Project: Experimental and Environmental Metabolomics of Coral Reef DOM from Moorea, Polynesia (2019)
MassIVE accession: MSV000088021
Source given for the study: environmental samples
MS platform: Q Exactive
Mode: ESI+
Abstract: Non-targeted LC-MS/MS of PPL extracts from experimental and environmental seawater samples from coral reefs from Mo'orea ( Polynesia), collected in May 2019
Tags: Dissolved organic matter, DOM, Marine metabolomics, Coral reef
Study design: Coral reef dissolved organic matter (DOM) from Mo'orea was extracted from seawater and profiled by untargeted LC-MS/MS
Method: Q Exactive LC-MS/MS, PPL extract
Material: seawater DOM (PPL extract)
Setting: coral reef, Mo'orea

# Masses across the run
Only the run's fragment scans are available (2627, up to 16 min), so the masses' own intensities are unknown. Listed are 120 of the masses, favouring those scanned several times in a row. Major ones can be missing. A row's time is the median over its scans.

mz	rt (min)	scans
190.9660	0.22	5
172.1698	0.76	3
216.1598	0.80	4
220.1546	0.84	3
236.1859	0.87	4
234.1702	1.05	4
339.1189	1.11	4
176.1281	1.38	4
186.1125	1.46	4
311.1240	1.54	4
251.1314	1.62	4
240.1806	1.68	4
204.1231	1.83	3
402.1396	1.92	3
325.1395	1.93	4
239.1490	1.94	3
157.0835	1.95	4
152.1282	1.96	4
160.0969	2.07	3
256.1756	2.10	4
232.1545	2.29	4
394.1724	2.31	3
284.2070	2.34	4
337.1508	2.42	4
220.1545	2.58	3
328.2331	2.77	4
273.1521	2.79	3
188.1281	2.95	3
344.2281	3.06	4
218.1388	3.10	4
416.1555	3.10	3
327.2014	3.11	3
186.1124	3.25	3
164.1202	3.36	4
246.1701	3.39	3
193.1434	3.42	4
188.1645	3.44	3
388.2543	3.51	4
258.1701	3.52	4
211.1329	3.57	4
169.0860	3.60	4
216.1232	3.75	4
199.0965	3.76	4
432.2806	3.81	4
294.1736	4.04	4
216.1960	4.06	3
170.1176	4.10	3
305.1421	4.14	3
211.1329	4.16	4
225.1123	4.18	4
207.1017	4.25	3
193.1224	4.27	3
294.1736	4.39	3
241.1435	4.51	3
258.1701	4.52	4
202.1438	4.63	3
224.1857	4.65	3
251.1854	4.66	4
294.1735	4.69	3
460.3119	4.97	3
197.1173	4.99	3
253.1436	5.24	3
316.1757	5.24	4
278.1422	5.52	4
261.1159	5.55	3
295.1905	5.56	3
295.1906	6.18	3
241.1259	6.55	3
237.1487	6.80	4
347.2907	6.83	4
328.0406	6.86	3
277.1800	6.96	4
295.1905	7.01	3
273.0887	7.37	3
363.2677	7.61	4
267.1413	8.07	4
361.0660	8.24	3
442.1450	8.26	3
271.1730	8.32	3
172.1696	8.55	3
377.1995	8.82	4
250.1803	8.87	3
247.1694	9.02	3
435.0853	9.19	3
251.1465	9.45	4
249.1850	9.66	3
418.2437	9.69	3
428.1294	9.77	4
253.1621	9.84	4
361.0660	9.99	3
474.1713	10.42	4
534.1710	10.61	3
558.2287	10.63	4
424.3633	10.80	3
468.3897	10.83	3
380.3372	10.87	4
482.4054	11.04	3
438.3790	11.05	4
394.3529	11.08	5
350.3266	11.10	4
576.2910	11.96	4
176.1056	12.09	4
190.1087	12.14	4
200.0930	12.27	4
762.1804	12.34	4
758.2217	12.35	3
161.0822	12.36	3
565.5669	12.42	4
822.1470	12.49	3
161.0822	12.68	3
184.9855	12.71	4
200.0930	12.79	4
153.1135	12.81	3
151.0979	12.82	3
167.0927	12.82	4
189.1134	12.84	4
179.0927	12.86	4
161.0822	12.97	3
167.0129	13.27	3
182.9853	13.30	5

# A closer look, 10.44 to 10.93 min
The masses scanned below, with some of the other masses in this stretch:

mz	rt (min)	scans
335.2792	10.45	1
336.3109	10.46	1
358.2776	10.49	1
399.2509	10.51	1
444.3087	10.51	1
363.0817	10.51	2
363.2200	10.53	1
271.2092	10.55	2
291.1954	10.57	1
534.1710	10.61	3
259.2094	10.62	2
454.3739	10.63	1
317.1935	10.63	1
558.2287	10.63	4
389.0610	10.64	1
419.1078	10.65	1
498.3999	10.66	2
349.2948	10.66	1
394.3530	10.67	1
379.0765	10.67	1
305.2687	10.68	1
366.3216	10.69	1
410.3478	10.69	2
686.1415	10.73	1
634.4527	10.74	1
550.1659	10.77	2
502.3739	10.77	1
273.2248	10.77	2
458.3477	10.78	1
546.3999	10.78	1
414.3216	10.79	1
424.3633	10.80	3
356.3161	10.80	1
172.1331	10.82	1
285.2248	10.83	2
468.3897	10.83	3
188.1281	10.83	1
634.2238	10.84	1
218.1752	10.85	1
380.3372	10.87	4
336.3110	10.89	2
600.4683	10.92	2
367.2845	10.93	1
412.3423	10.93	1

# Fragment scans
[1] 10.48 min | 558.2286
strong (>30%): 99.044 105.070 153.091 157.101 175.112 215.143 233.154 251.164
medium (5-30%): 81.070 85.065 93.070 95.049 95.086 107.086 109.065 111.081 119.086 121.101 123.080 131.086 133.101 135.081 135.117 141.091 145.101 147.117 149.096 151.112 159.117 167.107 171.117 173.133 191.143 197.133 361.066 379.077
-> Candidate ion formulas, none certain: C36H32NO5+, score 0.30. Small ions: 173.133 C13H17+, 171.117 C13H15+, 167.107 C10H15O2+, 159.117 C12H15+, 157.101 C12H13+, 153.091 C9H13O2+, 151.112 C10H15O+, 149.096 C10H13O+, 147.117 C11H15+, 145.101 C11H13+, 141.091 C8H13O2+, 135.117 C10H15+, 135.081 C9H11O+, 133.101 C10H13+, 131.086 C10H11+, 119.086 C9H11+, 111.081 C7H11O+, 109.065 C7H9O+, 107.086 C8H11+, 105.070 C8H9+, 99.044 C5H7O2+, 95.086 C7H11+, 95.049 C6H7O+, 93.070 C7H9+, 85.065 C5H9O+, 81.070 C6H9+.

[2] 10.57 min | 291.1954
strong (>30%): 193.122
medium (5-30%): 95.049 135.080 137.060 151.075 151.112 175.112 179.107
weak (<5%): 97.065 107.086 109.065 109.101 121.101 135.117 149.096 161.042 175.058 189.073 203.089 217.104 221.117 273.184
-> Composition C18H27O3+; not identified further.
Assigned peaks: m/z 95.049 C6H7O+ | m/z 135.080 C9H11O+ | m/z 137.060 C8H9O2+ | m/z 151.075 C9H11O2+ | m/z 151.112 C10H15O+ | m/z 175.112 C12H15O+ | m/z 179.107 C11H15O2+ | m/z 193.122 C12H17O2+ loss of C6H10O | m/z 221.117 C13H17O3+ loss of C5H10

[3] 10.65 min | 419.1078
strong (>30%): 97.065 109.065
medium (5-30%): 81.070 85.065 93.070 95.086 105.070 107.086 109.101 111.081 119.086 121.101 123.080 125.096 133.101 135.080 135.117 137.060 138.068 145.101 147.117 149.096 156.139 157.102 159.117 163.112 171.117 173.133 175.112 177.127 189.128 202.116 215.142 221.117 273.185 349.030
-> Candidate ion formulas, none certain: C20H20FN2O5S+, score 0.35. Small ions: 173.133 C13H17+, 171.117 C13H15+, 163.112 C11H15O+, 159.117 C12H15+, 157.102 C12H13+, 156.139 C9H18NO+, 149.096 C10H13O+, 147.117 C11H15+, 145.101 C11H13+, 137.060 C8H9O2+, 135.117 C10H15+, 135.080 C9H11O+, 133.101 C10H13+, 125.096 C8H13O+, 119.086 C9H11+, 111.081 C7H11O+, 109.101 C8H13+, 109.065 C7H9O+, 107.086 C8H11+, 105.070 C8H9+, 97.065 C6H9O+, 95.086 C7H11+, 93.070 C7H9+, 85.065 C5H9O+, 81.070 C6H9+.

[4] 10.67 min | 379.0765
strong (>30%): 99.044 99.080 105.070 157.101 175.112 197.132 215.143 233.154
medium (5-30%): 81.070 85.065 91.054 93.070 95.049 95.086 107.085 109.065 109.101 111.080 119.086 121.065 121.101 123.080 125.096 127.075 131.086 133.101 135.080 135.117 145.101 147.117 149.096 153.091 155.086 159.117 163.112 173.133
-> Small ions: 173.133 C13H17+, 163.112 C11H15O+, 159.117 C12H15+, 157.101 C12H13+, 155.086 C12H11+, 153.091 C9H13O2+, 149.096 C10H13O+, 147.117 C11H15+, 145.101 C11H13+, 135.117 C10H15+, 135.080 C9H11O+, 133.101 C10H13+, 131.086 C10H11+, 127.075 C7H11O2+, 125.096 C8H13O+, 121.065 C8H9O+, 119.086 C9H11+, 111.080 C7H11O+, 109.101 C8H13+, 109.065 C7H9O+, 107.085 C8H11+, 105.070 C8H9+, 99.080 C6H11O+, 99.044 C5H7O2+, 95.086 C7H11+, 95.049 C6H7O+, 93.070 C7H9+, 91.054 C7H7+, 85.065 C5H9O+, 81.070 C6H9+.

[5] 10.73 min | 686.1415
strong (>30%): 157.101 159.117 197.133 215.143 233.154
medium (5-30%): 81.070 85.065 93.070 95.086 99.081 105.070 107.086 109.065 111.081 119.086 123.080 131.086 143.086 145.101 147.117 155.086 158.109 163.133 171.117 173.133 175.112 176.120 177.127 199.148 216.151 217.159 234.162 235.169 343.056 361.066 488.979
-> Small ions: 173.133 C13H17+, 171.117 C13H15+, 163.133 C8H19O3+, 159.117 C12H15+, 157.101 C12H13+, 155.086 C12H11+, 147.117 C11H15+, 145.101 C11H13+, 143.086 C11H11+, 131.086 C10H11+, 119.086 C9H11+, 111.081 C7H11O+, 109.065 C7H9O+, 107.086 C8H11+, 105.070 C8H9+, 99.081 C6H11O+, 95.086 C7H11+, 93.070 C7H9+, 85.065 C5H9O+, 81.070 C6H9+.

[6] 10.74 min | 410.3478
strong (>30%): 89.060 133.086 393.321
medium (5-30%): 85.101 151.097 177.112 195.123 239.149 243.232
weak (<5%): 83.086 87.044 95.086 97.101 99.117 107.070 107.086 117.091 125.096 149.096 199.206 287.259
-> Ion C21H48NO6+, likely [M+NH4]+ of C21H44O6; structure open. Class: Organooxygen compounds.
Assigned peaks: m/z 85.101 C6H13+ | m/z 151.097 C6H15O4+ | m/z 195.123 C8H19O5+ | m/z 239.149 C10H23O6+ | m/z 393.321 C21H45O6+ loss of NH3

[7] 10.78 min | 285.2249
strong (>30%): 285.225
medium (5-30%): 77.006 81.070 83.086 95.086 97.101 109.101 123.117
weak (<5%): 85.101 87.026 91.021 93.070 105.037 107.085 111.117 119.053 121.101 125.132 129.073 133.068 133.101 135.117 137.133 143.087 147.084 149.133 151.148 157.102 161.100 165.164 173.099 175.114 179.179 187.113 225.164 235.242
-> Ion C17H33OS+, likely [M+H]+ of C17H32OS; structure open.
Assigned peaks: m/z 77.006 C2H5OS+ | m/z 81.070 C6H9+ | m/z 83.086 C6H11+ | m/z 85.101 C6H13+ | m/z 87.026 C4H7S+ | m/z 91.021 C3H7OS+ | m/z 93.070 C7H9+ | m/z 95.086 C7H11+ | m/z 97.101 C7H13+ | m/z 105.037 C4H9OS+ | m/z 107.085 C8H11+ | m/z 109.101 C8H13+ | m/z 111.117 C8H15+ | m/z 119.053 C5H11OS+ | m/z 123.117 C9H15+ | m/z 125.132 C9H17+ | m/z 129.073 C7H13S+ | m/z 133.068 C6H13OS+ | m/z 133.101 C10H13+ | m/z 135.117 C10H15+ | m/z 137.133 C10H17+ | m/z 147.084 C7H15OS+ | m/z 149.133 C11H17+ | m/z 151.148 C11H19+ | m/z 161.100 C8H17OS+ | m/z 165.164 C12H21+ | m/z 173.099 C9H17OS+ | m/z 175.114 C9H19OS+ | m/z 179.179 C13H23+ | m/z 235.242 C17H31+ loss of H2OS | m/z 285.225 C17H33OS+ precursor

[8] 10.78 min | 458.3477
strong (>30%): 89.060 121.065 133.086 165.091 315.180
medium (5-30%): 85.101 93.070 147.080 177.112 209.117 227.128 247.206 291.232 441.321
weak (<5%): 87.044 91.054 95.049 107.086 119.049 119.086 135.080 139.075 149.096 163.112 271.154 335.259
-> Ion C25H48NO6+, likely [M+NH4]+ of C25H44O6; structure open. Class: Benzene and substituted derivatives.
Assigned peaks: m/z 85.101 C6H13+ | m/z 87.044 C4H7O2+ | m/z 93.070 C7H9+ | m/z 121.065 C8H9O+ | m/z 147.080 C10H11O+ | m/z 149.096 C10H13O+ | m/z 165.091 C10H13O2+ | m/z 209.117 C12H17O3+ | m/z 227.128 C12H19O4+ | m/z 247.206 C17H27O+ | m/z 271.154 C14H23O5+ | m/z 315.180 C16H27O6+ | m/z 441.321 C25H45O6+ loss of NH3
Candidates for C25H44O6 [M+NH4]+, with the chance of each: 28% CCCCCCC(C)(C)c1ccc(OCCOCCOCCOCCOCCO)cc1 | 14% CCCCCCCCCc1ccc(OCCOCCOCCOCCOCCO)cc1 | 58% none of these

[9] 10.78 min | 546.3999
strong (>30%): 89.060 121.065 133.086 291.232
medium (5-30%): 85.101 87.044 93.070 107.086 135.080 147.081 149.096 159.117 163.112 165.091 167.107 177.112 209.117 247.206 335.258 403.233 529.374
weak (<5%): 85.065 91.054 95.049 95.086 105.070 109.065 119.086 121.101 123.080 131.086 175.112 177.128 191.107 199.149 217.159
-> [M+NH4]+ of C29H52O8; a weak lead is CCCCCCCCCc1ccc(OCCOCCOCCOCCOCCOCCOCCO)cc1 or something close to it. Class: Benzene and substituted derivatives.
Assigned peaks: m/z 85.101 C6H13+ | m/z 87.044 C4H7O2+ | m/z 93.070 C7H9+ | m/z 95.086 C7H11+ | m/z 105.070 C8H9+ | m/z 107.086 C8H11+ | m/z 109.065 C7H9O+ | m/z 119.086 C9H11+ | m/z 121.065 C8H9O+ | m/z 135.080 C9H11O+ | m/z 147.081 C10H11O+ | m/z 149.096 C10H13O+ | m/z 159.117 C12H15+ | m/z 163.112 C11H15O+ | m/z 165.091 C10H13O2+ | m/z 167.107 C10H15O2+ | m/z 177.128 C12H17O+ | m/z 191.107 C12H15O2+ | m/z 209.117 C12H17O3+ | m/z 217.159 C15H21O+ | m/z 247.206 C17H27O+ | m/z 291.232 C19H31O2+ | m/z 403.233 C20H35O8+ | m/z 529.374 C29H53O8+ loss of NH3
Candidates for C29H52O8 [M+NH4]+, with the chance of each: 22% CCCCCCCCCc1ccc(OCCOCCOCCOCCOCCOCCOCCO)cc1 | 18% CCCCCCC(C)(C)c1ccc(OCCOCCOCCOCCOCCOCCOCCO)cc1 | 60% none of these

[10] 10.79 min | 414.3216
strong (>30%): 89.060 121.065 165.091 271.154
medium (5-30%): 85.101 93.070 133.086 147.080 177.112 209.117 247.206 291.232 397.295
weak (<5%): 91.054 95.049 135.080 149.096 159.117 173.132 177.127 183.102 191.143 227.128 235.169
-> Ion C23H44NO5+, likely [M+NH4]+ of C23H40O5; structure open.
Assigned peaks: m/z 85.101 C6H13+ | m/z 93.070 C7H9+ | m/z 121.065 C8H9O+ | m/z 147.080 C10H11O+ | m/z 149.096 C10H13O+ | m/z 159.117 C12H15+ | m/z 165.091 C10H13O2+ | m/z 183.102 C10H15O3+ | m/z 191.143 C13H19O+ | m/z 209.117 C12H17O3+ | m/z 271.154 C14H23O5+ | m/z 397.295 C23H41O5+ loss of NH3

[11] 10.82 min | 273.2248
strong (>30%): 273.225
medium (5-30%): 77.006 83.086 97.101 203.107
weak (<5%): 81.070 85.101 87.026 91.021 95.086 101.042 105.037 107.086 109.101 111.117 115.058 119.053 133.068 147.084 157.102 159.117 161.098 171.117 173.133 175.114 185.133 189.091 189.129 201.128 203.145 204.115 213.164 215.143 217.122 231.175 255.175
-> Ion C16H33OS+, likely [M+H]+ of C16H32OS; structure open.
Assigned peaks: m/z 77.006 C2H5OS+ | m/z 81.070 C6H9+ | m/z 83.086 C6H11+ | m/z 85.101 C6H13+ | m/z 87.026 C4H7S+ | m/z 91.021 C3H7OS+ | m/z 95.086 C7H11+ | m/z 97.101 C7H13+ | m/z 101.042 C5H9S+ | m/z 105.037 C4H9OS+ | m/z 107.086 C8H11+ | m/z 109.101 C8H13+ | m/z 111.117 C8H15+ | m/z 115.058 C6H11S+ | m/z 119.053 C5H11OS+ | m/z 133.068 C6H13OS+ | m/z 147.084 C7H15OS+ | m/z 273.225 C16H33OS+ precursor

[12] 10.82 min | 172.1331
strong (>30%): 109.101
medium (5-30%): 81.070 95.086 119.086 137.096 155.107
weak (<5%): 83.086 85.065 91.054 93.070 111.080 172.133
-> Ion C9H18NO2+, likely [M+NH4]+ of C9H14O2; structure open.
Assigned peaks: m/z 81.070 C6H9+ loss of C3H9NO2 | m/z 83.086 C6H11+ loss of C3H7NO2 | m/z 95.086 C7H11+ loss of C2H7NO2 | m/z 109.101 C8H13+ loss of CH5NO2 | m/z 111.080 C7H11O+ loss of C2H7NO | m/z 119.086 C9H11+ loss of 2 H2O + NH3 | m/z 137.096 C9H13O+ loss of H2O + NH3 | m/z 155.107 C9H15O2+ loss of NH3 | m/z 172.133 C9H18NO2+ precursor

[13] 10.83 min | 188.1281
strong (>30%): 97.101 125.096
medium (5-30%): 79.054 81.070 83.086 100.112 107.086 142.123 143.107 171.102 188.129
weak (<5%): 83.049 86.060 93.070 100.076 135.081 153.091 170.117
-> Composition C9H18NO3+; not identified further.
Assigned peaks: m/z 79.054 C6H7+ | m/z 81.070 C6H9+ | m/z 83.086 C6H11+ | m/z 86.060 C4H8NO+ | m/z 97.101 C7H13+ loss of C2H5NO3 | m/z 100.112 C6H14N+ loss of C3H4O3 | m/z 107.086 C8H11+ | m/z 125.096 C8H13O+ loss of CH5NO2 | m/z 142.123 C8H16NO+ loss of CH2O2 | m/z 143.107 C8H15O2+ loss of CH3NO | m/z 170.117 C9H16NO2+ loss of H2O | m/z 171.102 C9H15O3+ loss of NH3 | m/z 188.129 C9H18NO3+ precursor

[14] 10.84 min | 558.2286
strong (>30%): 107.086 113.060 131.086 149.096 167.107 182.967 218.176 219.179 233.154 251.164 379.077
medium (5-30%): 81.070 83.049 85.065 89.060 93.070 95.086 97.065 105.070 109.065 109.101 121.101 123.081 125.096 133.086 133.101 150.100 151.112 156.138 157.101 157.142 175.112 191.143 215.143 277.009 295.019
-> Small ions: 167.107 C10H15O2+, 157.101 C12H13+, 156.138 C9H18NO+, 151.112 C10H15O+, 149.096 C10H13O+, 133.101 C10H13+, 133.086 C6H13O3+, 131.086 C10H11+, 125.096 C8H13O+, 113.060 C6H9O2+, 109.101 C8H13+, 109.065 C7H9O+, 107.086 C8H11+, 105.070 C8H9+, 97.065 C6H9O+, 95.086 C7H11+, 93.070 C7H9+, 89.060 C4H9O2+, 85.065 C5H9O+, 83.049 C5H7O+, 81.070 C6H9+. Often a marker: 133.086 (polyethylene glycol unit), 89.060 (polyethylene glycol unit); isomers are possible.

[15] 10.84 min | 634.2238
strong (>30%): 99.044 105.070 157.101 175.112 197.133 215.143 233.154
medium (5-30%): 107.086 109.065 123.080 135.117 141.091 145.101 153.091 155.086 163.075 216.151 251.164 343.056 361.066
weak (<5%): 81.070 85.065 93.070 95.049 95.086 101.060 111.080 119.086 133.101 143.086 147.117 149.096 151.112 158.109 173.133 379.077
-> Candidate ion formulas, none certain: C20H46NO17P2+, score 0.09. Small ions: 157.101 C12H13+, 155.086 C12H11+, 153.091 C9H13O2+, 145.101 C11H13+, 141.091 C8H13O2+, 135.117 C10H15+, 109.065 C7H9O+, 107.086 C8H11+, 105.070 C8H9+, 99.044 C5H7O2+.

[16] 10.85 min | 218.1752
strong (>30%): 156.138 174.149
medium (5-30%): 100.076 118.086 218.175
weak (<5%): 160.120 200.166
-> Composition C11H24NO3+; not identified further.
Assigned peaks: m/z 100.076 C5H10NO+ | m/z 118.086 C5H12NO2+ | m/z 156.138 C9H18NO+ loss of C2H6O2 | m/z 174.149 C9H20NO2+ loss of C2H4O | m/z 218.175 C11H24NO3+ precursor

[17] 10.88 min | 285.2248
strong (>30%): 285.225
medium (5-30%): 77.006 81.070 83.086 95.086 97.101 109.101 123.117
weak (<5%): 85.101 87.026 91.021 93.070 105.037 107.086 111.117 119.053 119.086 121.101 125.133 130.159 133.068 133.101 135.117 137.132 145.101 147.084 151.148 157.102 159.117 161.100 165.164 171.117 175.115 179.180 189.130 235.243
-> Ion C17H33OS+, likely [M+H]+ of C17H32OS; structure open.
Assigned peaks: m/z 77.006 C2H5OS+ | m/z 81.070 C6H9+ | m/z 83.086 C6H11+ | m/z 85.101 C6H13+ | m/z 87.026 C4H7S+ | m/z 91.021 C3H7OS+ | m/z 93.070 C7H9+ | m/z 95.086 C7H11+ | m/z 97.101 C7H13+ | m/z 105.037 C4H9OS+ | m/z 107.086 C8H11+ | m/z 109.101 C8H13+ | m/z 111.117 C8H15+ | m/z 119.053 C5H11OS+ | m/z 119.086 C9H11+ | m/z 123.117 C9H15+ | m/z 125.133 C9H17+ | m/z 133.068 C6H13OS+ | m/z 133.101 C10H13+ | m/z 135.117 C10H15+ | m/z 137.132 C10H17+ | m/z 147.084 C7H15OS+ | m/z 151.148 C11H19+ | m/z 161.100 C8H17OS+ | m/z 165.164 C12H21+ | m/z 175.115 C9H19OS+ | m/z 179.180 C13H23+ | m/z 235.243 C17H31+ loss of H2OS | m/z 285.225 C17H33OS+ precursor

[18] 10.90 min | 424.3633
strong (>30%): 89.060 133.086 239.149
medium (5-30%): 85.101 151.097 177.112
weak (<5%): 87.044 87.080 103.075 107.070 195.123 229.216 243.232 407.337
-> Likely Laureth-5, CCCCCCCCCCCCOCCOCCOCCOCCOCCO or a close isomer (C22H46O6, [M+NH4]+). Class: Organooxygen compounds.
Assigned peaks: m/z 85.101 C6H13+ | m/z 151.097 C6H15O4+ | m/z 195.123 C8H19O5+ | m/z 239.149 C10H23O6+

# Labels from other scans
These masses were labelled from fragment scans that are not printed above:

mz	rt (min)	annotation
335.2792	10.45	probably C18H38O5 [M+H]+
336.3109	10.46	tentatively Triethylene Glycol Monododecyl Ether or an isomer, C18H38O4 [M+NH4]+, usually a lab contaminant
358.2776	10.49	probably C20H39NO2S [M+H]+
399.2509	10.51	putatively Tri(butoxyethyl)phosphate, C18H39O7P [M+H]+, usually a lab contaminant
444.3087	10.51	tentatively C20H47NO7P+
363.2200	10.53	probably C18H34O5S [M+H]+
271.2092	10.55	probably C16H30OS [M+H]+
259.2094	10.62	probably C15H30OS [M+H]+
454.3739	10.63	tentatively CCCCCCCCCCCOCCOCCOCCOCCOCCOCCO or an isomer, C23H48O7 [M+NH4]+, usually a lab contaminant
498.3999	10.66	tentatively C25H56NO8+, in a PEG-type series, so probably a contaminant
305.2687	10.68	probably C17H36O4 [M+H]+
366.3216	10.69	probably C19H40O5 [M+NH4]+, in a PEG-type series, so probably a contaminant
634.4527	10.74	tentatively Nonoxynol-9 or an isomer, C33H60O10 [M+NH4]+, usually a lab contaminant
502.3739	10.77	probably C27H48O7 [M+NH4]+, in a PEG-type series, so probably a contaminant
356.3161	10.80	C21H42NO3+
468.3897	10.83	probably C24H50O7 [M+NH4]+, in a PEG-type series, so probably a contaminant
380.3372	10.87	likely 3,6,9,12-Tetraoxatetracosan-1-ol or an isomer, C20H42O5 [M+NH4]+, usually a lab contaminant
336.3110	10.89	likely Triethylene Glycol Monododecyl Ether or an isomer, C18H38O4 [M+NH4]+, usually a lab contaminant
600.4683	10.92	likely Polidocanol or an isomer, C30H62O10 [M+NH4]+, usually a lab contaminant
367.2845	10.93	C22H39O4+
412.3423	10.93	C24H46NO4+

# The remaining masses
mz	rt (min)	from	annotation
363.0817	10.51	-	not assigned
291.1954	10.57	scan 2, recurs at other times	C18H27O3+ (perhaps background, or a peak's tail)
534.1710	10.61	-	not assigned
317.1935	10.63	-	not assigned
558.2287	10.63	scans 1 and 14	not assigned
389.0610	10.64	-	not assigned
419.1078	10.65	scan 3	not assigned
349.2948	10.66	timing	probably [M+H]+ of the molecule that gives 366.3216 (C19H40O5), in a PEG-type series, so probably a contaminant
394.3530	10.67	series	likely a PEG-type polymer or detergent, one of a series with steps of C2H4O
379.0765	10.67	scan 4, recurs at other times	not assigned (perhaps background, or a peak's tail)
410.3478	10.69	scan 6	probably C21H44O6 [M+NH4]+, in a PEG-type series, so probably a contaminant
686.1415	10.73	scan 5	not assigned
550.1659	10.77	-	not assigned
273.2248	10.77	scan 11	probably C16H32OS [M+H]+
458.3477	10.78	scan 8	probably C25H44O6 [M+NH4]+, in a PEG-type series, so probably a contaminant
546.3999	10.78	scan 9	tentatively CCCCCCCCCc1ccc(OCCOCCOCCOCCOCCOCCOCCO)cc1 or an isomer, C29H52O8 [M+NH4]+, usually a lab contaminant
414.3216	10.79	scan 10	probably C23H40O5 [M+NH4]+, in a PEG-type series, so probably a contaminant
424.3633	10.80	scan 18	likely Laureth-5 or an isomer, C22H46O6 [M+NH4]+, usually a lab contaminant
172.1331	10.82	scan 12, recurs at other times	probably C9H14O2 [M+NH4]+ (perhaps background, or a peak's tail)
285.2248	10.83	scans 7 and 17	probably C17H32OS [M+H]+
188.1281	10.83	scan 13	C9H18NO3+
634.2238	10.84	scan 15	not assigned
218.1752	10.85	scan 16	C11H24NO3+

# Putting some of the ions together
- At 10.69 min, 2 masses probably come from one molecule, C19H40O5, in a PEG-type series, so probably a contaminant: 366.3216 [M+NH4]+ and 349.2948 [M+H]+.